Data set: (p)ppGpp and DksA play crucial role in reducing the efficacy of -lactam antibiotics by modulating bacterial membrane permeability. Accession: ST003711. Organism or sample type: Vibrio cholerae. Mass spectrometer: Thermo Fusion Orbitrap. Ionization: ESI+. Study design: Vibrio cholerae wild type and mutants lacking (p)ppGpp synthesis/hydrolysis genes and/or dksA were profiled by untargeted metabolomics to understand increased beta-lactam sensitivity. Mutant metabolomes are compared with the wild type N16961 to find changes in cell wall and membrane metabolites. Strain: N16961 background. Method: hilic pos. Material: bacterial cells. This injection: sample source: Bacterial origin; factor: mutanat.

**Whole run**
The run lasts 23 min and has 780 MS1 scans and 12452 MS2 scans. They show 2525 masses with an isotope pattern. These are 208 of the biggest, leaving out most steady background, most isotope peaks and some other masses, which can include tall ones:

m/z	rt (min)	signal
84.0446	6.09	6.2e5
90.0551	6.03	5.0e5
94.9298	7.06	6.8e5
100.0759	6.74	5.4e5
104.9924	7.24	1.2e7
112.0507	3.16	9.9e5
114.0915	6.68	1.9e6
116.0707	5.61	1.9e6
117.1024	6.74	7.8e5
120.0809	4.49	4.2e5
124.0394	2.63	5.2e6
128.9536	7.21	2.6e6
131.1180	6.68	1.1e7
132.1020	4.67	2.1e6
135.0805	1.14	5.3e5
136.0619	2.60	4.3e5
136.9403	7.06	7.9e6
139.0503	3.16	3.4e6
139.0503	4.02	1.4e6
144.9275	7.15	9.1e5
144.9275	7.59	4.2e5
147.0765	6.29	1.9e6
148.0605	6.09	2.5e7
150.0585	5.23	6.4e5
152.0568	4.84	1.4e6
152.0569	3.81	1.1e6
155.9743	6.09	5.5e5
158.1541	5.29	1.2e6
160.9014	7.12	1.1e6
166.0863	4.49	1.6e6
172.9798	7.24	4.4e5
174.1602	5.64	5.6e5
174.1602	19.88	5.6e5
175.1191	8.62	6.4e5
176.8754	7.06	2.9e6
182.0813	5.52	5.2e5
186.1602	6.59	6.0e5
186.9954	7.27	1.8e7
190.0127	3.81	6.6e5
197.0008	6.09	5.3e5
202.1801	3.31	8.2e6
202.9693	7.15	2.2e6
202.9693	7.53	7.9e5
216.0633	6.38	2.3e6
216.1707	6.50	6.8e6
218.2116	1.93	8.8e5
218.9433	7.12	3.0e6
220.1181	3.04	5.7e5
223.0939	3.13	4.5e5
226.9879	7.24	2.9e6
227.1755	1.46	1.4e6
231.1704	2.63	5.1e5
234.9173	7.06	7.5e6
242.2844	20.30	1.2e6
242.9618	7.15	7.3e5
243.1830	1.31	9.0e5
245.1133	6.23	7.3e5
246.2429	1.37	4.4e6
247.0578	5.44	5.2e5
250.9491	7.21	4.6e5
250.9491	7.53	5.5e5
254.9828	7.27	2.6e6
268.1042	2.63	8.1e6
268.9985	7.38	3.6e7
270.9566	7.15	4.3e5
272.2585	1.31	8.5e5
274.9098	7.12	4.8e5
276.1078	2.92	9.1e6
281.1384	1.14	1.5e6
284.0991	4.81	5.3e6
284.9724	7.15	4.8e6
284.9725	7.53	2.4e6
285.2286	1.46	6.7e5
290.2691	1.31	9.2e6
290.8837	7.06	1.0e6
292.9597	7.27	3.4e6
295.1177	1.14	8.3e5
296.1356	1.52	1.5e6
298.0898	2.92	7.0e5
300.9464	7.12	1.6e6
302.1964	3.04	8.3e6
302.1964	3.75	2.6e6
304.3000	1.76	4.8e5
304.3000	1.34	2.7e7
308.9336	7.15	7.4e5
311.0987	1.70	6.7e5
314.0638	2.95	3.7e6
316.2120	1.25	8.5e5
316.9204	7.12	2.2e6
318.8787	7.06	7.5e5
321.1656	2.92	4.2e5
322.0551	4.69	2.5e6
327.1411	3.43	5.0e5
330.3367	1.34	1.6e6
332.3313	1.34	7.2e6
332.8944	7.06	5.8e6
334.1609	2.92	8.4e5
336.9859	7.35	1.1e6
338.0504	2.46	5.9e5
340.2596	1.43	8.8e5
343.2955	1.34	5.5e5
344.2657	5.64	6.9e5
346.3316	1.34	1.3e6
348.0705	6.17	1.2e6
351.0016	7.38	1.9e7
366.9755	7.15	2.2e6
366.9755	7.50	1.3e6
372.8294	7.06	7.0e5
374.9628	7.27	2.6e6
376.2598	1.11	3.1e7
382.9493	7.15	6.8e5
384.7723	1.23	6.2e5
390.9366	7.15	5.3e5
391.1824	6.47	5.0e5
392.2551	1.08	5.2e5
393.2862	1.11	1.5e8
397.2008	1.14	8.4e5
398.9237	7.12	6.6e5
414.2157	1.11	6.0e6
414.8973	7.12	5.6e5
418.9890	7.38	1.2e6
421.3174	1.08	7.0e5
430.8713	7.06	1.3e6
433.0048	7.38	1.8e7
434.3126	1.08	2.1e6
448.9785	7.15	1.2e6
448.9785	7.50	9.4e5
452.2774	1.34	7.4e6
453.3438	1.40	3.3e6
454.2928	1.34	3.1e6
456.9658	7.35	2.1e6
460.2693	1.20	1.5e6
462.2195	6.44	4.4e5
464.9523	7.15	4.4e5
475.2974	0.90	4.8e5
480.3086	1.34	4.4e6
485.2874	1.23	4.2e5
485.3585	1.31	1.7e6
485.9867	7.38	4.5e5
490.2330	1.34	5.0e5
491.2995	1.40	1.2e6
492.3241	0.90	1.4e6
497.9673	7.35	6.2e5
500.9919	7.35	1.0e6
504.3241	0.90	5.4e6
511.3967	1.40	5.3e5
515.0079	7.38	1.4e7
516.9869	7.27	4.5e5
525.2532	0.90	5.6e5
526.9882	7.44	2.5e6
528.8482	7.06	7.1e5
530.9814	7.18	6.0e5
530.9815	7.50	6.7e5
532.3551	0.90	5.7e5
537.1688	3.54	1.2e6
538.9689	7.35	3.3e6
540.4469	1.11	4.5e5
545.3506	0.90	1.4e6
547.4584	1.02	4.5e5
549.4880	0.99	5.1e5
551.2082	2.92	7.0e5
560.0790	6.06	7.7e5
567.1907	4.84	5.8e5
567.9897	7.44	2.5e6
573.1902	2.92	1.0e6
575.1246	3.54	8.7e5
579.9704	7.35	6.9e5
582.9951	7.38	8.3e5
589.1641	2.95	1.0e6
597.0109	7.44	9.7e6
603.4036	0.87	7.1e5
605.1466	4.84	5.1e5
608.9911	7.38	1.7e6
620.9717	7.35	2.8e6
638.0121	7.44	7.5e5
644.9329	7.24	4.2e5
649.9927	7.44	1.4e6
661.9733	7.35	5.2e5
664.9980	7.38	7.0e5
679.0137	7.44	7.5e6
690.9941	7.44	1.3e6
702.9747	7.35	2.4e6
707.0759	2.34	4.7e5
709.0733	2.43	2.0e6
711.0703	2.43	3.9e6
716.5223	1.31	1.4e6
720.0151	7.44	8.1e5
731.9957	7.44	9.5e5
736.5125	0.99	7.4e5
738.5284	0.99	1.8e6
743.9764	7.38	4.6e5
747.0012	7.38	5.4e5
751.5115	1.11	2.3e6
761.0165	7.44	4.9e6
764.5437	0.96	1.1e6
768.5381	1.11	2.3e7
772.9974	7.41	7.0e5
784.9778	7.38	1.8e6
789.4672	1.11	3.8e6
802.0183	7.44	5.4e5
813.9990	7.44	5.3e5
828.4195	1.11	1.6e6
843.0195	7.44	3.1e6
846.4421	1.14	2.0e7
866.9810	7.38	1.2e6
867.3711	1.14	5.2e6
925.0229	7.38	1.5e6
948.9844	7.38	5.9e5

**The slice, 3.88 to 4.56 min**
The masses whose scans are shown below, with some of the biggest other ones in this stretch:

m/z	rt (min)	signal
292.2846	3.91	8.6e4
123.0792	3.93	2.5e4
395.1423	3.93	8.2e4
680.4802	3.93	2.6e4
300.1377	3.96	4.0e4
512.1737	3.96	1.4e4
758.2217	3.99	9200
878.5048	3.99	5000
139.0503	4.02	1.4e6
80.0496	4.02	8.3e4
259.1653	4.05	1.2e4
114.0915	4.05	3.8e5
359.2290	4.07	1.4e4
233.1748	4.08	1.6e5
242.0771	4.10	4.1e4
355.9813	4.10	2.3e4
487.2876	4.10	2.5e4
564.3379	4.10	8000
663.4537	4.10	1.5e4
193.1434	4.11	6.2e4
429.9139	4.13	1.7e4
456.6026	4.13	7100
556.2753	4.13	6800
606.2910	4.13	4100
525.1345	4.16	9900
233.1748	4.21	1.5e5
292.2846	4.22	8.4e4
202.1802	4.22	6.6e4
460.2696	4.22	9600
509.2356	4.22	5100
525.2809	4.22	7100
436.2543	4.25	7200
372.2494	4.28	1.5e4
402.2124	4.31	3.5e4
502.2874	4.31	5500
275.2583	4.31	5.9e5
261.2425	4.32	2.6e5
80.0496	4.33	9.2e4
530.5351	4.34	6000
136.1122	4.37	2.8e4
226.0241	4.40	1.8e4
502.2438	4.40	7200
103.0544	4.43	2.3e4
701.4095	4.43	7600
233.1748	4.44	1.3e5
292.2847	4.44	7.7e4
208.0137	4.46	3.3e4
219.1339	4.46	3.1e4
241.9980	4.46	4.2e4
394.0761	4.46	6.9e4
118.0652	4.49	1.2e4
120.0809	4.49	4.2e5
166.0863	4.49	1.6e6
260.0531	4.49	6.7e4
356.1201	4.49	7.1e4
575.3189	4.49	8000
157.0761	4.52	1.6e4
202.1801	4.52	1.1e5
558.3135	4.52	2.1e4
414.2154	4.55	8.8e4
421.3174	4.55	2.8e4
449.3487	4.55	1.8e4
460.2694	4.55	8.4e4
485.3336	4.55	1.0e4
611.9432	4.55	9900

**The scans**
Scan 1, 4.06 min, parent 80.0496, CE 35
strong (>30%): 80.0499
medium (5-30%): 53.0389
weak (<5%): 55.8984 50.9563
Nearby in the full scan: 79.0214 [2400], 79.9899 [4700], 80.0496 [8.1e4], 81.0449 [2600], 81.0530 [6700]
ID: The ion is C5H6N+.
Assigned peaks: 53.0389 C4H5+; 80.0499 C5H6N+ precursor

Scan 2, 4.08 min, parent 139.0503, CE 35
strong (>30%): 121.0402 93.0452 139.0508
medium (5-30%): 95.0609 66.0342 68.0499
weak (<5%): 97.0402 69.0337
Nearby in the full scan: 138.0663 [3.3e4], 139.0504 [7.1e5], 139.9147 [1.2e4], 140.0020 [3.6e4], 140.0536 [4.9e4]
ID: Level 2: Urocanic acid | C6H6N2O2 | [M+H]+ | O=C(O)C=Cc1c[nH]cn1.
Assigned peaks: 66.0342 C4H4N+; 68.0499 C4H6N+; 93.0452 C5H5N2+; 95.0609 C5H7N2+; 97.0402 C4H5N2O+; 121.0402 C6H5N2O+; 139.0508 C6H7N2O2+ precursor

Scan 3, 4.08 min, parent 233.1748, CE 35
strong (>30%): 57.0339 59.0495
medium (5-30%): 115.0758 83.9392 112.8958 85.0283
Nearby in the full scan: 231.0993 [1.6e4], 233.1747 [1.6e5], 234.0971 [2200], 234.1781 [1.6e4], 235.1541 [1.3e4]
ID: The ion is C12H25O4+.
Structure candidates, most likely first: C=CCOCC(C)OCC(C)OCC(C)O as [M+H]+ (0.05); Tetrapropylene glycol, CC(O)COC(C)COC(C)COC(C)CO as [M+H-H2O]+ (0.05); not listed (0.90)
Assigned peaks: 57.0339 C3H5O+; 59.0495 C3H7O+; 85.0283 C4H5O2+; 115.0758 C6H11O2+

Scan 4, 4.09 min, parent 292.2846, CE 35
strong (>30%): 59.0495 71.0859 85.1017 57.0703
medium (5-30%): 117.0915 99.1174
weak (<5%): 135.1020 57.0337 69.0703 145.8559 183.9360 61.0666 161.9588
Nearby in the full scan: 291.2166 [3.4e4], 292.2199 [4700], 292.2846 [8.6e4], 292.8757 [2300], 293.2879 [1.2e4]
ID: C16H38NO3+; most likely C16H34O3 as [M+NH4]+. No structure assigned.
Assigned peaks: 57.0703 C4H9+; 59.0495 C3H7O+; 71.0859 C5H11+; 85.1017 C6H13+; 99.1174 C7H15+; 117.0915 C6H13O2+; 135.1020 C6H15O3+

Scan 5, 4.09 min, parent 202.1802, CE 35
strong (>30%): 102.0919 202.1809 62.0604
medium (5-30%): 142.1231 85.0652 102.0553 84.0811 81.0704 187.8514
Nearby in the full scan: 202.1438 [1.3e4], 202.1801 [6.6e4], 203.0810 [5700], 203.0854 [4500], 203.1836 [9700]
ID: 4-Hydroxy-1-(2-hydroxyethyl)-2,2,6,6-tetramethylpiperidine, C11H23NO2, [M+H]+, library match (level 2). SMILES C(O)CN1C(C)(C)CC(O)CC1(C)C.
Assigned peaks: 62.0604 C2H8NO+; 81.0704 C6H9+; 84.0811 C5H10N+ tetrahydropyridinium (piperidine type); 85.0652 C5H9O+; 102.0919 C5H12NO+; 202.1809 C11H24NO2+ precursor

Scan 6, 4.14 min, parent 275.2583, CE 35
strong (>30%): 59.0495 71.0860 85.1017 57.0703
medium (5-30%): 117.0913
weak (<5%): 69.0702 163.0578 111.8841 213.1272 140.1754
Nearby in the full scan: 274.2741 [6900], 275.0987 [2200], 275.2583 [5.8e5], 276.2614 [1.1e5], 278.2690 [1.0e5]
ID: C16H35O3+; most likely C16H34O3 as [M+H]+. No structure assigned.
Structure candidates for C16H34O3 [M+H]+, most likely first: 1-(1-decoxypropan-2-yloxy)propan-2-ol, CCCCCCCCCCOCC(C)OCC(C)O (0.11); CC(C)CCCC(C)CCOCC(C)OCC(C)O (in silico) (0.08); not listed (0.81)
Assigned peaks: 57.0703 C4H9+; 59.0495 C3H7O+; 69.0702 C5H9+; 71.0860 C5H11+; 85.1017 C6H13+; 117.0913 C6H13O2+

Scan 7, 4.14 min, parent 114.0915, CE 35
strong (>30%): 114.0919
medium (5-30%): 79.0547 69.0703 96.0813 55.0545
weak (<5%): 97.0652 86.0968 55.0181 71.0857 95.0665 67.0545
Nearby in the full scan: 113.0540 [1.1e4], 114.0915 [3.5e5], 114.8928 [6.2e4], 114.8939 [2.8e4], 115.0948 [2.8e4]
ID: The ion is C6H12NO+.
Assigned peaks: 55.0181 C3H3O+; 55.0545 C4H7+; 67.0545 C5H7+; 69.0703 C5H9+; 71.0857 C5H11+; 79.0547 C6H7+; 86.0968 C5H12N+; 96.0813 C6H10N+; 97.0652 C6H9O+; 114.0919 C6H12NO+ precursor

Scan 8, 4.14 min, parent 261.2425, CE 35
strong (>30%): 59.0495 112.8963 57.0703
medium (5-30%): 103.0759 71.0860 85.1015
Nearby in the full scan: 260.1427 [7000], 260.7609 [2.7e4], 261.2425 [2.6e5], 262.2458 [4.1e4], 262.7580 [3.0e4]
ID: C15H33O3+; most likely C15H32O3 as [M+H]+. No structure assigned. Class: Organooxygen compounds.
Structure candidates for C15H32O3 [M+H]+, most likely first: 1-[2-(2-methoxyethoxy)ethoxy]decane, CCCCCCCCCCOCCOCCOC (0.45); not listed (0.55)
Assigned peaks: 57.0703 C4H9+; 59.0495 C3H7O+; 71.0860 C5H11+; 85.1015 C6H13+; 103.0759 C5H11O2+

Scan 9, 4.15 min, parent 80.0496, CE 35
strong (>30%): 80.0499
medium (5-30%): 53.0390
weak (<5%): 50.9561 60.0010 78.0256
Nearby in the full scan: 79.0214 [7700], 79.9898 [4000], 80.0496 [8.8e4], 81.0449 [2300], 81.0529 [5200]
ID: The ion is C5H6N+.
Assigned peaks: 53.0390 C4H5+; 80.0499 C5H6N+ precursor

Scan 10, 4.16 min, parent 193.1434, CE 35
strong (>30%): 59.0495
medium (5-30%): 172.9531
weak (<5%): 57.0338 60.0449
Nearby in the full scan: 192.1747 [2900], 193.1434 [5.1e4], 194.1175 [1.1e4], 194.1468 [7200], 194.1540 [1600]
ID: C9H21O4+; most likely C9H20O4 as [M+H]+. No structure assigned. Class: Organooxygen compounds.
Structure candidates for C9H20O4 [M+H]+, most likely first: 2-[2-(2-hydroxypropoxy)propoxy]propan-1-ol, CC(O)COC(C)COC(C)CO (0.15); 3-[3-(3-hydroxypropoxy)propoxy]propan-1-ol, OCCCOCCCOCCCO (0.07); 1-[2-(2-hydroxypropoxy)propoxy]propan-2-ol, CC(O)COCC(C)OCC(C)O (0.04); not listed (0.74)
Assigned peaks: 57.0338 C3H5O+; 59.0495 C3H7O+

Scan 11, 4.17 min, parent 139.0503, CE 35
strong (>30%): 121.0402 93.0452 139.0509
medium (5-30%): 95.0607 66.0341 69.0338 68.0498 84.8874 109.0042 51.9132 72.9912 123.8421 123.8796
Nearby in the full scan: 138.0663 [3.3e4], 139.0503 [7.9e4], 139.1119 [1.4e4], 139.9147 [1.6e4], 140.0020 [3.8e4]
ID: C6H6N2O2, seen as [M+H]+. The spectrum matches Urocanic acid, O=C(O)C=Cc1c[nH]cn1 (MSI level 2). Class: Azoles.
Assigned peaks: 66.0341 C4H4N+; 68.0498 C4H6N+; 93.0452 C5H5N2+; 95.0607 C5H7N2+; 121.0402 C6H5N2O+; 139.0509 C6H7N2O2+ precursor

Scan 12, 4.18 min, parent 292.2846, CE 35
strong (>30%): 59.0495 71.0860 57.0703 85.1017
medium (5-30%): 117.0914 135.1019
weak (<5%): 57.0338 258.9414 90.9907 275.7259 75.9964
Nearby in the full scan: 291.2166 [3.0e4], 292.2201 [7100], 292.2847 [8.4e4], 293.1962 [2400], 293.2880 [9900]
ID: C16H38NO3+; most likely C16H34O3 as [M+NH4]+. No structure assigned.
Assigned peaks: 57.0703 C4H9+; 59.0495 C3H7O+; 71.0860 C5H11+; 85.1017 C6H13+; 117.0914 C6H13O2+; 135.1019 C6H15O3+

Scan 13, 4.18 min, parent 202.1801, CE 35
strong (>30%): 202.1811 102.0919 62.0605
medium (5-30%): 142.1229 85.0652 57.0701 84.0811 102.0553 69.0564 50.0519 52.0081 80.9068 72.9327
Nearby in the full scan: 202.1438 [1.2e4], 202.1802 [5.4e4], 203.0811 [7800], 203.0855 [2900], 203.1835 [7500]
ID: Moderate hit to 4-Hydroxy-1-(2-hydroxyethyl)-2,2,6,6-tetramethylpiperidine, CC1(C)CC(O)CC(C)(C)N1CCO; C11H23NO2 as [M+H]+. The formula is firmer than the structure.
Assigned peaks: 57.0701 C4H9+; 62.0605 C2H8NO+; 84.0811 C5H10N+; 85.0652 C5H9O+; 102.0919 C5H12NO+; 202.1811 C11H24NO2+ precursor

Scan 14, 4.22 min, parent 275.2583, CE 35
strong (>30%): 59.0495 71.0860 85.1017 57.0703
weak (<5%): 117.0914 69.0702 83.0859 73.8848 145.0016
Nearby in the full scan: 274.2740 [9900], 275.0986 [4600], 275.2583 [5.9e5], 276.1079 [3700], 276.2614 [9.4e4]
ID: C16H35O3+; most likely C16H34O3 as [M+H]+. No structure assigned.
Structure candidates for C16H34O3 [M+H]+, most likely first: 1-(1-decoxypropan-2-yloxy)propan-2-ol, CCCCCCCCCCOCC(C)OCC(C)O (0.11); CC(C)CCCC(C)CCOCC(C)OCC(C)O (in silico) (0.08); not listed (0.81)
Assigned peaks: 57.0703 C4H9+; 59.0495 C3H7O+; 69.0702 C5H9+; 71.0860 C5H11+; 85.1017 C6H13+; 117.0914 C6H13O2+

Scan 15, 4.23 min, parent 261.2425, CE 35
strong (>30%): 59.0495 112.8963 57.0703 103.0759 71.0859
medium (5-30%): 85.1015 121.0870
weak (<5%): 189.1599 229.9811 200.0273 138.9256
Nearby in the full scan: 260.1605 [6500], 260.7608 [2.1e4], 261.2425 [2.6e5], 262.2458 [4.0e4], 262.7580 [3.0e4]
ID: C15H33O3+; most likely C15H32O3 as [M+H]+. No structure assigned. Class: Organooxygen compounds.
Structure candidates for C15H32O3 [M+H]+, most likely first: 1-[2-(2-methoxyethoxy)ethoxy]decane, CCCCCCCCCCOCCOCCOC (0.45); not listed (0.55)
Assigned peaks: 57.0703 C4H9+; 59.0495 C3H7O+; 71.0859 C5H11+; 85.1015 C6H13+; 103.0759 C5H11O2+; 121.0870 C5H13O3+

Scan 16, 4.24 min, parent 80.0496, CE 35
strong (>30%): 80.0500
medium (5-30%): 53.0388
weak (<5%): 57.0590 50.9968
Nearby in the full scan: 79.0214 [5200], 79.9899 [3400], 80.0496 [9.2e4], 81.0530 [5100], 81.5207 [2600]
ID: The ion is C5H6N+.
Assigned peaks: 53.0388 C4H5+; 80.0500 C5H6N+ precursor

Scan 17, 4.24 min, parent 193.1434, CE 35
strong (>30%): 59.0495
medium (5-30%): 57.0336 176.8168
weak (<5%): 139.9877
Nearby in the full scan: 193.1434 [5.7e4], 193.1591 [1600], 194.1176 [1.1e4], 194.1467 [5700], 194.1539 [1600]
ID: The ion is C9H21O4+.
Assigned peaks: 57.0336 C3H5O+; 59.0495 C3H7O+

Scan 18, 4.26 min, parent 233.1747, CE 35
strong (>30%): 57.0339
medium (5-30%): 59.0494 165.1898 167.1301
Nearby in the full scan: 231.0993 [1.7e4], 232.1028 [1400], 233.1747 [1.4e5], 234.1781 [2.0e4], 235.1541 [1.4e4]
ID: The ion is C12H25O4+.
Structure candidates for C12H26O5 [M+H-H2O]+, most likely first: Tetrapropylene glycol, CC(O)COC(C)COC(C)COC(C)CO (0.15); not listed (0.85)
Assigned peaks: 57.0339 C3H5O+; 59.0494 C3H7O+

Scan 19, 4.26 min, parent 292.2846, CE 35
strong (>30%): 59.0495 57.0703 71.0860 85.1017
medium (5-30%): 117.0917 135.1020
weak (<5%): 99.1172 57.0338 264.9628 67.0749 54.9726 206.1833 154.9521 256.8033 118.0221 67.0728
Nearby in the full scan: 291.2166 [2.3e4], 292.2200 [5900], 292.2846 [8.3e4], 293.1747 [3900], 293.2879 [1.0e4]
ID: C16H38NO3+; most likely C16H34O3 as [M+NH4]+. No structure assigned.
Assigned peaks: 57.0703 C4H9+; 59.0495 C3H7O+; 71.0860 C5H11+; 85.1017 C6H13+; 117.0917 C6H13O2+; 135.1020 C6H15O3+

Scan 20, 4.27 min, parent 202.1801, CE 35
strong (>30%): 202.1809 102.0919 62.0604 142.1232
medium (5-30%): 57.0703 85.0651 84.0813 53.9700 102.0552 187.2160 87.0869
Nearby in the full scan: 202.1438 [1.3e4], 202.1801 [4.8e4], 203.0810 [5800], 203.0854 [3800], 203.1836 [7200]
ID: Formula C11H23NO2, ion [M+H]+. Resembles 4-Hydroxy-1-(2-hydroxyethyl)-2,2,6,6-tetramethylpiperidine (OC1CC(C)(C)N(CCO)C(C)(C)C1) but not peak for peak; possibly an isomer.
Assigned peaks: 57.0703 C4H9+; 62.0604 C2H8NO+; 84.0813 C5H10N+; 85.0651 C5H9O+; 102.0919 C5H12NO+; 202.1809 C11H24NO2+ precursor

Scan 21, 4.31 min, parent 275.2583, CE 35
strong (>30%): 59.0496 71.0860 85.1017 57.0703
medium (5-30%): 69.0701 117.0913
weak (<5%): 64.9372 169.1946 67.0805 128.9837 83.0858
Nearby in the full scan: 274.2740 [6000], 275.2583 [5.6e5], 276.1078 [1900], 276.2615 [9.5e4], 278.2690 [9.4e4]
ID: C16H35O3+; most likely C16H34O3 as [M+H]+. No structure assigned.
Structure candidates for C16H34O3 [M+H]+, most likely first: 1-(1-decoxypropan-2-yloxy)propan-2-ol, CCCCCCCCCCOCC(C)OCC(C)O (0.11); CC(C)CCCC(C)CCOCC(C)OCC(C)O (in silico) (0.08); not listed (0.81)
Assigned peaks: 57.0703 C4H9+; 59.0496 C3H7O+; 69.0701 C5H9+; 71.0860 C5H11+; 85.1017 C6H13+; 117.0913 C6H13O2+

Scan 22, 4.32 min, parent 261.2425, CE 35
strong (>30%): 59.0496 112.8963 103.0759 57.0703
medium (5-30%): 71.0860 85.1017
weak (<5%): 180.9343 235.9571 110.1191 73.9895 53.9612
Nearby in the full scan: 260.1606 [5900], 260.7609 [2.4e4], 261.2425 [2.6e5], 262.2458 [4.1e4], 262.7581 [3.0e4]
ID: C15H33O3+; most likely C15H32O3 as [M+H]+. No structure assigned. Class: Organooxygen compounds.
Structure candidates for C15H32O3 [M+H]+, most likely first: 1-[2-(2-methoxyethoxy)ethoxy]decane, CCCCCCCCCCOCCOCCOC (0.45); not listed (0.55)
Assigned peaks: 57.0703 C4H9+; 59.0496 C3H7O+; 71.0860 C5H11+; 85.1017 C6H13+; 103.0759 C5H11O2+

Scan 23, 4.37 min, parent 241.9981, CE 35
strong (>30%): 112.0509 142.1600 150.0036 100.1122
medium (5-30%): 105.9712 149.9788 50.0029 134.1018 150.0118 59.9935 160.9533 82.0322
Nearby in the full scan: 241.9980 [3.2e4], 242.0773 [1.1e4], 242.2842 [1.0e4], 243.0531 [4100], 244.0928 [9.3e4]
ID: Unassigned.

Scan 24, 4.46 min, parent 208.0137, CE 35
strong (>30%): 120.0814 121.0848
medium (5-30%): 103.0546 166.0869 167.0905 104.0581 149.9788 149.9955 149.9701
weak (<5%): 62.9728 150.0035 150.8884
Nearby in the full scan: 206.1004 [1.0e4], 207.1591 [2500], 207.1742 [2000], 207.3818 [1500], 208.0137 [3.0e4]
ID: No annotation.

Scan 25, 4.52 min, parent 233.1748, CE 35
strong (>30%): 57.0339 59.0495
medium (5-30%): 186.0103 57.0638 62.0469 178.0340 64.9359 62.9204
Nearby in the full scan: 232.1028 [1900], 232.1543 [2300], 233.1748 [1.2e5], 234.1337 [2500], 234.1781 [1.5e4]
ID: The ion is C12H25O4+.
Structure candidates, most likely first: Tetrapropylene glycol, CC(O)COC(C)COC(C)COC(C)CO as [M+H-H2O]+ (0.04); 3-[3-(3-prop-2-enoxypropoxy)propoxy]propan-1-ol, C=CCOCCCOCCCOCCCO as [M+H]+ (0.03); CC=COC(C)COCC(C)OCC(C)O as [M+H]+ (in silico) (0.03); not listed (0.90)
Assigned peaks: 57.0339 C3H5O+; 59.0495 C3H7O+

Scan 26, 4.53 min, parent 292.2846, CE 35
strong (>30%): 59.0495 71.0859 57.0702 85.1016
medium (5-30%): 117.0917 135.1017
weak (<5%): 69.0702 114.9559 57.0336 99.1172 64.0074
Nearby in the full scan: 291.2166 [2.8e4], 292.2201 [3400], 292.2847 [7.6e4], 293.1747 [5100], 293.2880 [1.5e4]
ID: C16H38NO3+; most likely C16H34O3 as [M+NH4]+. No structure assigned.
Assigned peaks: 57.0702 C4H9+; 59.0495 C3H7O+; 69.0702 C5H9+; 71.0859 C5H11+; 85.1016 C6H13+; 117.0917 C6H13O2+; 135.1017 C6H15O3+

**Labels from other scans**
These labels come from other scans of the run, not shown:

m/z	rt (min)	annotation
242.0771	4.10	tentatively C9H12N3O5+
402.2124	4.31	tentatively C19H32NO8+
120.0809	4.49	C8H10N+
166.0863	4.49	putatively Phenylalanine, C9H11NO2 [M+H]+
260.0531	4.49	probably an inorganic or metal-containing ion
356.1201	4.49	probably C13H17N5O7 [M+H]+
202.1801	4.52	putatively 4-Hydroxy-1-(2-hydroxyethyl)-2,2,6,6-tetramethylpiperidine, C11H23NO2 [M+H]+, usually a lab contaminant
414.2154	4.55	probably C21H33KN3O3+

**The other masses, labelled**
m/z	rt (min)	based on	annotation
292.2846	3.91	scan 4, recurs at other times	probably C16H34O3 [M+NH4]+ (perhaps background, or a peak's tail)
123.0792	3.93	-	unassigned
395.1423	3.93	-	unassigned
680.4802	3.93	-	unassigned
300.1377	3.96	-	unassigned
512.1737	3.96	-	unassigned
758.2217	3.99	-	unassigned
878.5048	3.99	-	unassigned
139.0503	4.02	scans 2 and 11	putatively Urocanic acid, C6H6N2O2 [M+H]+
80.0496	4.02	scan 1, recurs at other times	C5H6N+ (perhaps background, or a peak's tail)
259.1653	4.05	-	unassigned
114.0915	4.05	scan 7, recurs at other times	C6H12NO+ (perhaps background, or a peak's tail)
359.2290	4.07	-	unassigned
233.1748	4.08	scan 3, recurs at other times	C12H25O4+ (perhaps background, or a peak's tail)
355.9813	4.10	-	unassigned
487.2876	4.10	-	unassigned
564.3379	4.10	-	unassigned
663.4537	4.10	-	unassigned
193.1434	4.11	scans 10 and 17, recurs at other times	probably C9H20O4 [M+H]+ (perhaps background, or a peak's tail)
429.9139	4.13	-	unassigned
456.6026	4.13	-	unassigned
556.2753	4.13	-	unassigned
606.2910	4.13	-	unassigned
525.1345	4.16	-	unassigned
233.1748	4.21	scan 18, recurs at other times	C12H25O4+ (perhaps background, or a peak's tail)
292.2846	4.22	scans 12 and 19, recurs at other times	probably C16H34O3 [M+NH4]+ (perhaps background, or a peak's tail)
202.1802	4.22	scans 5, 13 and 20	putatively 4-Hydroxy-1-(2-hydroxyethyl)-2,2,6,6-tetramethylpiperidine, C11H23NO2 [M+H]+, usually a lab contaminant
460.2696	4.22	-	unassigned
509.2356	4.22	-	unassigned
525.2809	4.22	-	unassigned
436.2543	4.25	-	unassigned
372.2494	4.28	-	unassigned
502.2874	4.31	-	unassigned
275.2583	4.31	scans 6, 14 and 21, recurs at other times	probably C16H34O3 [M+H]+ (perhaps background, or a peak's tail)
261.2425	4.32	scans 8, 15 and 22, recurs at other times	probably C15H32O3 [M+H]+ (perhaps background, or a peak's tail)
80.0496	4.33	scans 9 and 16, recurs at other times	C5H6N+ (perhaps background, or a peak's tail)
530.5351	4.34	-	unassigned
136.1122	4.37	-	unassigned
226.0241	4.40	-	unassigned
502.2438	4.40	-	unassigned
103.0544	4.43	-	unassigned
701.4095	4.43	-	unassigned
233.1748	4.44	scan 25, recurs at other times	C12H25O4+ (perhaps background, or a peak's tail)
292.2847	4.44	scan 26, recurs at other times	probably C16H34O3 [M+NH4]+ (perhaps background, or a peak's tail)
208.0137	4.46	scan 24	unassigned
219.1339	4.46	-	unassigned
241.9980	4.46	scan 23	unassigned
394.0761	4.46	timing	probably [M+K]+ of the molecule that gives 356.1201 (C13H17N5O7)
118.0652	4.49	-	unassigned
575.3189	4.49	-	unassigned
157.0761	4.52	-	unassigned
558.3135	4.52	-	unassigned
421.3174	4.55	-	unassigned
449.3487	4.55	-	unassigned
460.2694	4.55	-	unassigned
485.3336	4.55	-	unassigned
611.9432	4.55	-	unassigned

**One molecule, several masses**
- At 4.49 min, 2 masses probably come from one molecule, C13H17N5O7: 356.1201 [M+H]+ and 394.0761 [M+K]+.